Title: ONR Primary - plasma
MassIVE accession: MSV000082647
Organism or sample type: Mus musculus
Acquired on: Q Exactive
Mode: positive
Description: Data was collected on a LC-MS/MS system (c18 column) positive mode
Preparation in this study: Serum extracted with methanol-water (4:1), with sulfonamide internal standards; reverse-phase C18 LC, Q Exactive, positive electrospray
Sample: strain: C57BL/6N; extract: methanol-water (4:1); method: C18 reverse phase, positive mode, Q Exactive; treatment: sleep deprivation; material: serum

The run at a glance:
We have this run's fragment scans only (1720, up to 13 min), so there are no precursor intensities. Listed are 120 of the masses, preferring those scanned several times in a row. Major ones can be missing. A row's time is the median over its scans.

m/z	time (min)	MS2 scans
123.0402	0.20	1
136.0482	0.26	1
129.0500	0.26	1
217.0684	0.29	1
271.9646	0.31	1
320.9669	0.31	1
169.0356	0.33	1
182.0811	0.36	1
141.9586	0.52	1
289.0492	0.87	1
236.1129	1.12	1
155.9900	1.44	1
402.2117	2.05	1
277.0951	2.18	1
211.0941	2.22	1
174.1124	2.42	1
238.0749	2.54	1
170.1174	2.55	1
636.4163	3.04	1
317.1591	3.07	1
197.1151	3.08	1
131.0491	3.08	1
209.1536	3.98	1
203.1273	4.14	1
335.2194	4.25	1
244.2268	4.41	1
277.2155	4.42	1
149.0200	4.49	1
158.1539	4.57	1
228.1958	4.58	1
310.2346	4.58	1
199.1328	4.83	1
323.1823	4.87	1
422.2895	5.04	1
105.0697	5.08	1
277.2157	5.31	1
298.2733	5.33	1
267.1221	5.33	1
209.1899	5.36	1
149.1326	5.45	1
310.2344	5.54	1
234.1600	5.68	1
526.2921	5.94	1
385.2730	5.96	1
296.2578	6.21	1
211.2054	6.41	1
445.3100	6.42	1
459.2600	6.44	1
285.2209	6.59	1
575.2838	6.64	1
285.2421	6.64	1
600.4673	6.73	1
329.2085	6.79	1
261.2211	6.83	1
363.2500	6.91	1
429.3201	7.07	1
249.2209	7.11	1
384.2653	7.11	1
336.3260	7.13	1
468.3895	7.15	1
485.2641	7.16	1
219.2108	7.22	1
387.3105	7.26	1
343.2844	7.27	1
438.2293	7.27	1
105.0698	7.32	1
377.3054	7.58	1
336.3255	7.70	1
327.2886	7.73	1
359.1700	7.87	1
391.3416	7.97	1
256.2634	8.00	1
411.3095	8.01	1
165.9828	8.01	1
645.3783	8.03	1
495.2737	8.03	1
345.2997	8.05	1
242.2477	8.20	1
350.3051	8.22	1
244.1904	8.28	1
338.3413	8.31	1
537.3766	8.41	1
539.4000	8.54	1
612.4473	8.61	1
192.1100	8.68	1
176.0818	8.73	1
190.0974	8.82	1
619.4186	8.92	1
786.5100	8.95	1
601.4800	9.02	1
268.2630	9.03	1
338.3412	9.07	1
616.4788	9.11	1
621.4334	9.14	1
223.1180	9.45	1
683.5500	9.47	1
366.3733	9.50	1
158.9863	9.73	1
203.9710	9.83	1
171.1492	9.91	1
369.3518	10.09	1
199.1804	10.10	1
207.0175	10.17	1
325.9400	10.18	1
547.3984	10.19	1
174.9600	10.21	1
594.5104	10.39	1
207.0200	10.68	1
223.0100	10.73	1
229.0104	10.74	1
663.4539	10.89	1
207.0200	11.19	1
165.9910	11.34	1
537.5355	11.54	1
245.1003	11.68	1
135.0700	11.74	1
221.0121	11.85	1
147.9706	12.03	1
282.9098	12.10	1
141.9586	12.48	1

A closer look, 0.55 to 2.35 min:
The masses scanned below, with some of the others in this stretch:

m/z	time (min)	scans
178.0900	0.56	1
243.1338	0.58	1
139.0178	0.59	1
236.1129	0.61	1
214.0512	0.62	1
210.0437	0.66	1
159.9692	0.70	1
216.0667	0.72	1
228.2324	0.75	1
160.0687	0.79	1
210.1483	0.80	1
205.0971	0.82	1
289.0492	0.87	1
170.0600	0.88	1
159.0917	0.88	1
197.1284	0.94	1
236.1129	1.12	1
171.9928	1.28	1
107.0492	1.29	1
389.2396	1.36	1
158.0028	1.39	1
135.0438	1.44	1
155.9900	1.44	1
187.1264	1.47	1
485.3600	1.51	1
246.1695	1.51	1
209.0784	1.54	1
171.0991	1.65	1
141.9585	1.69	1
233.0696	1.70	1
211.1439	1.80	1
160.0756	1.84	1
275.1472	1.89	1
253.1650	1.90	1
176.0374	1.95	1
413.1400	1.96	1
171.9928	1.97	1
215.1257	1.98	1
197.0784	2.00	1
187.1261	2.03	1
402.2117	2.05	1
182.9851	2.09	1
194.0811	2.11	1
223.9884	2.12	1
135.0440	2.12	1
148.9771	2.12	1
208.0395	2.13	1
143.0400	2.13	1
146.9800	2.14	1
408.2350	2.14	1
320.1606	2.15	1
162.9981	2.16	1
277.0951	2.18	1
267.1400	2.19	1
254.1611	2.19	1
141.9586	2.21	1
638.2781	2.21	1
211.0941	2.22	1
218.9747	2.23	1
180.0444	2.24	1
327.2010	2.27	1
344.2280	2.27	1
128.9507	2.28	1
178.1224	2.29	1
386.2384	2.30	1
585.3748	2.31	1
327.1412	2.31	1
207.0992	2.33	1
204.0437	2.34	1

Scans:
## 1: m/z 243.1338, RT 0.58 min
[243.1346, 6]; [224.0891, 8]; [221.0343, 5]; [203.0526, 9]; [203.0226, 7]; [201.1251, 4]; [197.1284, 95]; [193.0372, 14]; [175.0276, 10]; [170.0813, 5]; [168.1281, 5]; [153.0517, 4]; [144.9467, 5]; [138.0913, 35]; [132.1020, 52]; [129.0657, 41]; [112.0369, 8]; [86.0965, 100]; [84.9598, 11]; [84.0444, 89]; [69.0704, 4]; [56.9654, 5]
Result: Likely formula C11H18N2O4 ([M+H]+, ion C11H19N2O4+). Estimated probability 0.80. Class: Carboxylic acids and derivatives.
Chance of each structure for C11H18N2O4 [M+H]+:
3-(5-butan-2-yl-3,6-dioxopiperazin-2-yl)propanoic acid, CCC(C)C1NC(=O)C(CCC(=O)O)NC1=O (7%)
PyroglutamylIsoleucine, CCC(C)C(NC(=O)C1CCC(=O)N1)C(=O)O (6%)
Pyroglutamylleucine, CC(C)CC(NC(=O)C1CCC(=O)N1)C(=O)O (5%)
something else (82%)
Fragment ions:
69.0704 C5H9+
84.0444 C4H6NO+
86.0965 C5H12N+
129.0657 C5H9N2O2+
132.1020 C6H14NO2+
138.0913 C8H12NO+
170.0813 C8H12NO3+ (C3H7NO lost)
197.1284 C10H17N2O2+ (CH2O2 lost)
243.1346 precursor

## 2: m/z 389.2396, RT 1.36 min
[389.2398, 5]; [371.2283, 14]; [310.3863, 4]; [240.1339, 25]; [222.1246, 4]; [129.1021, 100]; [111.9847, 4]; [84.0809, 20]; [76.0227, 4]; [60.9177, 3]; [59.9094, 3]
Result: Likely formula C17H32N4O6 ([M+H]+, ion C17H33N4O6+). Estimated probability 0.97. Class: Polypeptides.
Chance of each structure for C17H32N4O6 [M+H]+:
Glu-Lys-Leu, CC(C)CC(NC(=O)C(CCCCN)NC(=O)C(N)CCC(=O)O)C(=O)O (14%)
Glu-Lys-Ile, CCC(C)C(NC(=O)C(CCCCN)NC(=O)C(N)CCC(=O)O)C(=O)O (5%)
something else (81%)
Fragment ions:
84.0809 C5H10N+
129.1021 C6H13N2O+
240.1339 C11H18N3O3+
371.2283 C17H31N4O5+ (H2O lost)
389.2398 precursor

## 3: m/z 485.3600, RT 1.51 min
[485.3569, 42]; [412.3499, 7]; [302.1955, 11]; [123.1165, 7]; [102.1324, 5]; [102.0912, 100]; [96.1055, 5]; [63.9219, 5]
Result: Tentatively CC1(C)CC(OC(=O)CCC(=O)OC2CC(C)(C)N(CCO)C(C)(C)C2)CC(C)(C)N1CCO (C26H48N2O6, [M+H]+). Estimated probability 0.53.
Chance of each structure for C26H48N2O6 [M+H]+:
CC1(C)CC(OC(=O)CCC(=O)OC2CC(C)(C)N(CCO)C(C)(C)C2)CC(C)(C)N1CCO (53%)
CCON1C(C)(C)CC(OC(=O)CCC(=O)OC2CC(C)(C)N(OCC)C(C)(C)C2)CC1(C)C (4%)
something else (43%)
Fragment ions:
102.0912 C5H12NO+
123.1165 C9H15+
302.1955 C15H28NO5+
485.3569 precursor

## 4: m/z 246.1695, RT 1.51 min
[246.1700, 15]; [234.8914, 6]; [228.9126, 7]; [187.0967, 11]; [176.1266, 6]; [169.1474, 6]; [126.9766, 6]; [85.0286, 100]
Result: Composition C12H24NO4+; not identified further. Estimated probability 0.92.
Fragment ions:
85.0286 C4H5O2+
187.0967 C9H15O4+ (C3H9N lost)
246.1700 precursor

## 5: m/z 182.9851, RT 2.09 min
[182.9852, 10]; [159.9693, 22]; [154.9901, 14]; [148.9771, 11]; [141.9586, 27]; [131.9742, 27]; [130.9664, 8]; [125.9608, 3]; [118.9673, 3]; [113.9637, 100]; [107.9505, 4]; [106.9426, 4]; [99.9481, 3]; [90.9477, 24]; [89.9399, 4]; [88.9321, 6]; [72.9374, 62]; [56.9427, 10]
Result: Reads as inorganic or metal-containing ion. Estimated probability 0.80.

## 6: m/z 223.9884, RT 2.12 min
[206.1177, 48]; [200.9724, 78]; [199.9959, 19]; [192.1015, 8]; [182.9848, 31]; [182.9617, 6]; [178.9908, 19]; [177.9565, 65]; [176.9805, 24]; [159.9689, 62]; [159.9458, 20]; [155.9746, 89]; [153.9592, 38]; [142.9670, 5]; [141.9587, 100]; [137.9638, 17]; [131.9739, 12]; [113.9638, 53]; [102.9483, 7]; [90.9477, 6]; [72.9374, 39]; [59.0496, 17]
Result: Reads as inorganic or metal-containing ion. Estimated probability 0.80.

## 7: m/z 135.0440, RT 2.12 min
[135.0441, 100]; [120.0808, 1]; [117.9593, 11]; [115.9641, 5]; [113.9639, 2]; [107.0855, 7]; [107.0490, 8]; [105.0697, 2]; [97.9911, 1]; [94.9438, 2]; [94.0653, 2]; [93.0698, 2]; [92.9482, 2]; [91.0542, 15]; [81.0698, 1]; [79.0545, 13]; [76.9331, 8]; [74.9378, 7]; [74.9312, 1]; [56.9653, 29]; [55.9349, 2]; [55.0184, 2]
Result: Composition C8H7O2+; not identified further. A better scan would help confirm this.

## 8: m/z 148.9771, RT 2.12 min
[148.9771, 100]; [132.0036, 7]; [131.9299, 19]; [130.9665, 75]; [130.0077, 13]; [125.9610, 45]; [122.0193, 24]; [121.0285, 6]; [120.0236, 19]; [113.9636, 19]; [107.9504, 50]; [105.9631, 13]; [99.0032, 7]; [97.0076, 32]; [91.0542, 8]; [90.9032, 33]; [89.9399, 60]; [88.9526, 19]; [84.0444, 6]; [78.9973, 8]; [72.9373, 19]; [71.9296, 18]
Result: Reads as inorganic or metal-containing ion. Estimated probability 0.80.

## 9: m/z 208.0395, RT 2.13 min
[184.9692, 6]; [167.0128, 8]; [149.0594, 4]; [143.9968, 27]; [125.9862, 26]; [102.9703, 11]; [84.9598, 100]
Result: Reads as inorganic or metal-containing ion. Estimated probability 0.80.

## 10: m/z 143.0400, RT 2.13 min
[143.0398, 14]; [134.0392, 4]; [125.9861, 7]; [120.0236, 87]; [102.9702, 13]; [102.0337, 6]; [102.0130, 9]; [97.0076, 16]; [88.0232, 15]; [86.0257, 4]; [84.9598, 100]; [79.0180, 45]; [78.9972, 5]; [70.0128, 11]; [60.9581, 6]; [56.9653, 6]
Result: Not annotated.

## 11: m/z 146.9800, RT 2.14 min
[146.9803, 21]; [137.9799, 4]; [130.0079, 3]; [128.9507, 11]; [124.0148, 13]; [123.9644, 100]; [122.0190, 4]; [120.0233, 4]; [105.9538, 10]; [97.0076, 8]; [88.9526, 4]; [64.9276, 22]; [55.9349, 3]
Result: Reads as inorganic or metal-containing ion. Estimated probability 0.80.

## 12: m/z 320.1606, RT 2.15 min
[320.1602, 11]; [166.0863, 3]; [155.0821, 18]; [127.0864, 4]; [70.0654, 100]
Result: Likely Gly-Pro-Phe, NCC(=O)N1CCCC1C(=O)NC(Cc1ccccc1)C(=O)O or a close isomer (C16H21N3O4, [M+H]+). Estimated probability 0.76. Class: Polypeptides.
Fragment ions:
70.0654 C4H8N+
155.0821 C7H11N2O2+
320.1602 precursor

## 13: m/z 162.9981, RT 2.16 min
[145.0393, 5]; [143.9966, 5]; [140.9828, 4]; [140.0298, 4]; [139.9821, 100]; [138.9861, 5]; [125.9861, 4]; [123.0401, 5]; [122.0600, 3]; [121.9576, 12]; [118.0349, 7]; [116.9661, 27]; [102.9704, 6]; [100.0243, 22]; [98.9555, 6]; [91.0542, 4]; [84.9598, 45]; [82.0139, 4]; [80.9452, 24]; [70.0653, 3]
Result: Reads as inorganic or metal-containing ion. Estimated probability 0.80.

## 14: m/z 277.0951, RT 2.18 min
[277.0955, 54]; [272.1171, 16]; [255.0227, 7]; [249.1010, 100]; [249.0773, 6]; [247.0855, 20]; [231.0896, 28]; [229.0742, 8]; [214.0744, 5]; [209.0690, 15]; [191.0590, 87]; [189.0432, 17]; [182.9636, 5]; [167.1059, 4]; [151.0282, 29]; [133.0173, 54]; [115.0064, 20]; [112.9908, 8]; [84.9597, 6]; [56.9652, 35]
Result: Probably not a sample metabolite as such: calcium adduct ion, CaC10H21O6+. Estimated probability 0.94.

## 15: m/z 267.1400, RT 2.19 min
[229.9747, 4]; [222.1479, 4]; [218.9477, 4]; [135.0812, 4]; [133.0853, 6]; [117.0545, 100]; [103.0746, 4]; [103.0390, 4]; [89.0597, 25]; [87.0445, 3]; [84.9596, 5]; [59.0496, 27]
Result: Fragments with one fitting formula: 89.0597 C4H9O2+, 59.0496 C3H7O+. Commonly read as 89.0597 (polyethylene glycol unit), though other structures fit.

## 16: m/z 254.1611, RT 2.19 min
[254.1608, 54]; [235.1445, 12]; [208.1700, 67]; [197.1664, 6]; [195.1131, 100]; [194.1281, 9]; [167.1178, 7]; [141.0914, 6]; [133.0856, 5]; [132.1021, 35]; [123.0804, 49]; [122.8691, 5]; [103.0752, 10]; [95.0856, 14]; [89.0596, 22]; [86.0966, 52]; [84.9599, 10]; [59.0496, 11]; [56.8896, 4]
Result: [M+H]+ of C11H19N5O2; a weak lead is Verpacamide A, NC(N)=NCCCC1NC(=O)C2CCCN2C1=O or something close to it. Estimated probability 0.54.
Fragment ions:
59.0496 C3H7O+
86.0966 C5H12N+
95.0856 C7H11+
103.0752 C5H11O2+
123.0804 C8H11O+
132.1021 C6H14NO2+
141.0914 C8H13O2+
167.1178 C9H15N2O+ (C2H5N3O lost)
194.1281 C10H16N3O+ (CH4N2O lost)
195.1131 C10H15N2O2+ (CH5N3 lost)
254.1608 precursor

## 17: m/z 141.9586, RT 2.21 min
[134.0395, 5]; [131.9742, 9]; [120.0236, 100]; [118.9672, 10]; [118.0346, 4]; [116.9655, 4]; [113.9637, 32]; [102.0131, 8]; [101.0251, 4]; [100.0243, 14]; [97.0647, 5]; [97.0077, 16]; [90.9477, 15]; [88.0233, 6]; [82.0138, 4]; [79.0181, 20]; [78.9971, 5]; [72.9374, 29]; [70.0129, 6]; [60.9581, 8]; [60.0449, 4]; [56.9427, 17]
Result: Mass differences fit CO to 113.9637.

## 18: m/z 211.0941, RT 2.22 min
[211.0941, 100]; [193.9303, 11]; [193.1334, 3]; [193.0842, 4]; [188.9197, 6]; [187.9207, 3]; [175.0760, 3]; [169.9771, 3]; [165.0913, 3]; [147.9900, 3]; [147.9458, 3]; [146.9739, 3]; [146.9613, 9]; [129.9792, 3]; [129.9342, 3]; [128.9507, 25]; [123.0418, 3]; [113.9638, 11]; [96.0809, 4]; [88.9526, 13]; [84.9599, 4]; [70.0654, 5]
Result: Reads as inorganic or metal-containing ion. Estimated probability 0.80.

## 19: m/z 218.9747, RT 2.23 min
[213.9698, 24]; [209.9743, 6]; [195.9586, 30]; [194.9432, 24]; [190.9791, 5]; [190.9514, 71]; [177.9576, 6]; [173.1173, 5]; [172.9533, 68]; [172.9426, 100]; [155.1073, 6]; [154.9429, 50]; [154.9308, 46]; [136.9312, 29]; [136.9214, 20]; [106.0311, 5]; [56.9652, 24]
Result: Reads as inorganic or metal-containing ion. Estimated probability 0.80.

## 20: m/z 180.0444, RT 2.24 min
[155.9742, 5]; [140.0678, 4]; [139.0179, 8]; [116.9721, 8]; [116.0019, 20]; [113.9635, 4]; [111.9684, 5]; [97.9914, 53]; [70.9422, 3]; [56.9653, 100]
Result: Probably not a sample metabolite as such: calcium adduct ion, CaC6H10N3O+. Estimated probability 0.94.

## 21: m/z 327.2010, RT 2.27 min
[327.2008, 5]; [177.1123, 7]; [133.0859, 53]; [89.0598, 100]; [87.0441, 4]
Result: Tentatively heptaethylene glycol, OCCOCCOCCOCCOCCOCCOCCO (C14H30O8, [M+H]+). Estimated probability 0.65. Class: Organooxygen compounds.
Chance of each structure for C14H30O8 [M+H]+:
heptaethylene glycol, OCCOCCOCCOCCOCCOCCOCCO (65%)
something else (35%)
Fragment ions:
89.0598 C4H9O2+
133.0859 C6H13O3+
177.1123 C8H17O4+
327.2008 precursor

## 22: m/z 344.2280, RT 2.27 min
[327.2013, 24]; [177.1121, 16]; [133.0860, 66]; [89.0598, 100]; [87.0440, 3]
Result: Appears at about the same time as scan 21, and together they fit one molecule, C14H30O8, as [M+H]+ there and [M+NH4]+ here. Best structure, with high confidence: heptaethylene glycol, OCCOCCOCCOCCOCCOCCOCCO (C14H30O8, [M+NH4]+). Estimated probability 0.96. Class: Organooxygen compounds.
Chance of each structure for C14H30O8 [M+NH4]+:
heptaethylene glycol, OCCOCCOCCOCCOCCOCCOCCO (96%)
something else (4%)
Fragment ions:
89.0598 C4H9O2+ (piece *CCOCCO)
133.0860 C6H13O3+ (piece *CCOCCOCCO)
177.1121 C8H17O4+ (piece *CCOCCOCCOCCO)
327.2013 C14H31O8+ (NH3 lost)

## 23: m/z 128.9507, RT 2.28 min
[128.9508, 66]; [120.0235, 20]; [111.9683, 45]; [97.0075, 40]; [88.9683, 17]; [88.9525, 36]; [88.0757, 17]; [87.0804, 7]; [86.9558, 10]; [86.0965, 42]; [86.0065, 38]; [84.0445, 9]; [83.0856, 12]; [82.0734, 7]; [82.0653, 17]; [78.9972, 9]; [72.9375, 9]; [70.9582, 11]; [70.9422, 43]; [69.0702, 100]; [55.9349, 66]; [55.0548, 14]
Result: Reads as inorganic or metal-containing ion. A better scan would help confirm this. Estimated probability 0.78.

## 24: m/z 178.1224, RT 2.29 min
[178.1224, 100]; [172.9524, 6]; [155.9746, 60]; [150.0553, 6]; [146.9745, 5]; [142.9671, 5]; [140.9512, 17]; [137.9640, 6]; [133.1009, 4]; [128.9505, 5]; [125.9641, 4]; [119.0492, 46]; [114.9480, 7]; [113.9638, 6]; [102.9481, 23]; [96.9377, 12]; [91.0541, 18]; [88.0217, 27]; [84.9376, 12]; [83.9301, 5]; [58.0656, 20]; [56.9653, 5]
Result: Composition C11H16NO+; not identified further.

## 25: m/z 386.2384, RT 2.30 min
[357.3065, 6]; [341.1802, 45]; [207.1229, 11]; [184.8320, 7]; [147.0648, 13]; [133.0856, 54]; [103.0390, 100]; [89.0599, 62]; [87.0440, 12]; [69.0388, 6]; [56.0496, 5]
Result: Likely formula C16H32O9 ([M+NH4]+, ion C16H36NO9+). Estimated probability 0.85.
Chance of each structure for C16H32O9 [M+NH4]+:
CCOC(=O)COCCOCCOCCOCCOCCOCCO (15%)
something else (85%)
Fragment ions:
87.0440 C4H7O2+
89.0599 C4H9O2+
103.0390 C4H7O3+
133.0856 C6H13O3+
147.0648 C6H11O4+
207.1229 C9H19O5+
341.1802 C14H29O9+ (C2H7N lost)

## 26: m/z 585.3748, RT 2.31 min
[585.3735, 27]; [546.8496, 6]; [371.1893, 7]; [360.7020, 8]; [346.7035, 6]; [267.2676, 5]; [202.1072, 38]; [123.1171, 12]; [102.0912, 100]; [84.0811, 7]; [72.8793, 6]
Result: Ion formula probably C30H53N2O9+. Estimated probability 0.69.
Chance of each structure for C30H52N2O9 [M+H]+:
CC1(C)CC(OC(=O)CCC(=O)OC2CC(C)(C)N(CCOC(=O)CCC(=O)O)C(C)(C)C2)CC(C)(C)N1CCO (in silico) (10%)
something else (90%)
Fragment ions:
84.0811 C5H10N+
102.0912 C5H12NO+
123.1171 C9H15+
202.1072 C9H16NO4+
267.2676 C18H35O+
585.3735 precursor

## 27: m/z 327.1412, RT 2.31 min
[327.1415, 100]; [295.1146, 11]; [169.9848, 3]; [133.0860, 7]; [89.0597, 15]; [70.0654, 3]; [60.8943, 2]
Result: Mass differences fit CH4O to 295.1146. Fragments with one fitting formula: 133.0860 C6H13O3+, 89.0597 C4H9O2+, 70.0654 C4H8N+. Commonly read as 133.0860 (polyethylene glycol unit), 89.0597 (polyethylene glycol unit), 70.0654 (proline immonium), though other structures fit.

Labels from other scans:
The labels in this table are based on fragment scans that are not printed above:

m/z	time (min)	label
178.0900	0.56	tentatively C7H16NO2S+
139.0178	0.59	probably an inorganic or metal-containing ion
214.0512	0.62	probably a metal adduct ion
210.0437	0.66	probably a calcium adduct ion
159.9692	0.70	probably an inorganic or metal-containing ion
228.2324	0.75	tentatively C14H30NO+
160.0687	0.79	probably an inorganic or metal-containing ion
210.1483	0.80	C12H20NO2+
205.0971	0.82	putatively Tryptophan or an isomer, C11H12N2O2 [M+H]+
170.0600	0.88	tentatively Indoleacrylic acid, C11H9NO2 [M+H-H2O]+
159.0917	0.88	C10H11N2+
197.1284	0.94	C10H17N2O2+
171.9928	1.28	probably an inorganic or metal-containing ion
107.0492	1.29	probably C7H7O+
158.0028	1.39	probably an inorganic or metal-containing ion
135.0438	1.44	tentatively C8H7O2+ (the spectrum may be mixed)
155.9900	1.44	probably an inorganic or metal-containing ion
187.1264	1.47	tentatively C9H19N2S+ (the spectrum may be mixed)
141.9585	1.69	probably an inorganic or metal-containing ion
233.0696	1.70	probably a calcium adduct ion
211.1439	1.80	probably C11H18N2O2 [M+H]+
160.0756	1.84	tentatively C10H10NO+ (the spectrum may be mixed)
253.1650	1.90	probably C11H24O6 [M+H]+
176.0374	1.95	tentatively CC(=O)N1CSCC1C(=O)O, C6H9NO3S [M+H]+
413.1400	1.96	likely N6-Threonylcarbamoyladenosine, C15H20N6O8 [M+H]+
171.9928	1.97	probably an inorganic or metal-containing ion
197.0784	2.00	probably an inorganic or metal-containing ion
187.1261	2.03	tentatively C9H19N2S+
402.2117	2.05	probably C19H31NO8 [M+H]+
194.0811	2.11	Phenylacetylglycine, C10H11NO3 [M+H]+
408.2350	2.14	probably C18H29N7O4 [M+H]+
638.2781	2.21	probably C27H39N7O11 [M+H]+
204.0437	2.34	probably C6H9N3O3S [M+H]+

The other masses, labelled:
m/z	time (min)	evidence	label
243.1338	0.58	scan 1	probably C11H18N2O4 [M+H]+
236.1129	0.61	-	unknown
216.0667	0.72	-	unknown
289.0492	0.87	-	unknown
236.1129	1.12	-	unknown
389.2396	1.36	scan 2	probably C17H32N4O6 [M+H]+
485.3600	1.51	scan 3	tentatively CC1(C)CC(OC(=O)CCC(=O)OC2CC(C)(C)N(CCO)C(C)(C)C2)CC(C)(C)N1CCO, C26H48N2O6 [M+H]+, usually a lab contaminant
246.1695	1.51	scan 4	C12H24NO4+
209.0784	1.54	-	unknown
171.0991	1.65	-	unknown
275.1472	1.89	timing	probably [M+Na]+ of the molecule that gives 253.1650 (C11H24O6)
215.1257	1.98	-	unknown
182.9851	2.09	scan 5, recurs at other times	probably an inorganic or metal-containing ion (perhaps background, or a peak's tail)
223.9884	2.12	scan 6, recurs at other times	probably an inorganic or metal-containing ion (perhaps background, or a peak's tail)
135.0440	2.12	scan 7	probably C8H7O2+
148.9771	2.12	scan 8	probably an inorganic or metal-containing ion
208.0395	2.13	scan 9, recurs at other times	probably an inorganic or metal-containing ion (perhaps background, or a peak's tail)
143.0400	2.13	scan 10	unknown
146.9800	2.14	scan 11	probably an inorganic or metal-containing ion
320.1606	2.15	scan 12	likely Gly-Pro-Phe or an isomer, C16H21N3O4 [M+H]+
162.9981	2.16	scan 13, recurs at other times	probably an inorganic or metal-containing ion (perhaps background, or a peak's tail)
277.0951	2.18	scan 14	probably a calcium adduct ion
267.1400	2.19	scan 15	unknown
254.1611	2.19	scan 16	tentatively Verpacamide A or an isomer, C11H19N5O2 [M+H]+
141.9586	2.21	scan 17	unknown
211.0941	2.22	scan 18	probably an inorganic or metal-containing ion
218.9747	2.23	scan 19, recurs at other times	probably an inorganic or metal-containing ion (perhaps background, or a peak's tail)
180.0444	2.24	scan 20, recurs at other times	probably a calcium adduct ion (perhaps background, or a peak's tail)
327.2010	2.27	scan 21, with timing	probably [M+H]+ of the molecule that gives 344.2280 (heptaethylene glycol), usually a lab contaminant
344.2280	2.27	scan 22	heptaethylene glycol, C14H30O8 [M+NH4]+, usually a lab contaminant
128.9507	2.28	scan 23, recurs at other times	probably an inorganic or metal-containing ion (perhaps background, or a peak's tail)
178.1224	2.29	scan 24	probably C11H16NO+
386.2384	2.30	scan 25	probably C16H32O9 [M+NH4]+
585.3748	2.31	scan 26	tentatively C30H53N2O9+
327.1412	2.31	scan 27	unknown
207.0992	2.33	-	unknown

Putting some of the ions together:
- At 1.90 min, 2 masses probably come from one molecule, C11H24O6: 253.1650 [M+H]+ and 275.1472 [M+Na]+.
- At 2.27 min, 2 masses probably come from one molecule, heptaethylene glycol (C14H30O8), usually a lab contaminant: 344.2280 [M+NH4]+ and 327.2010 [M+H]+.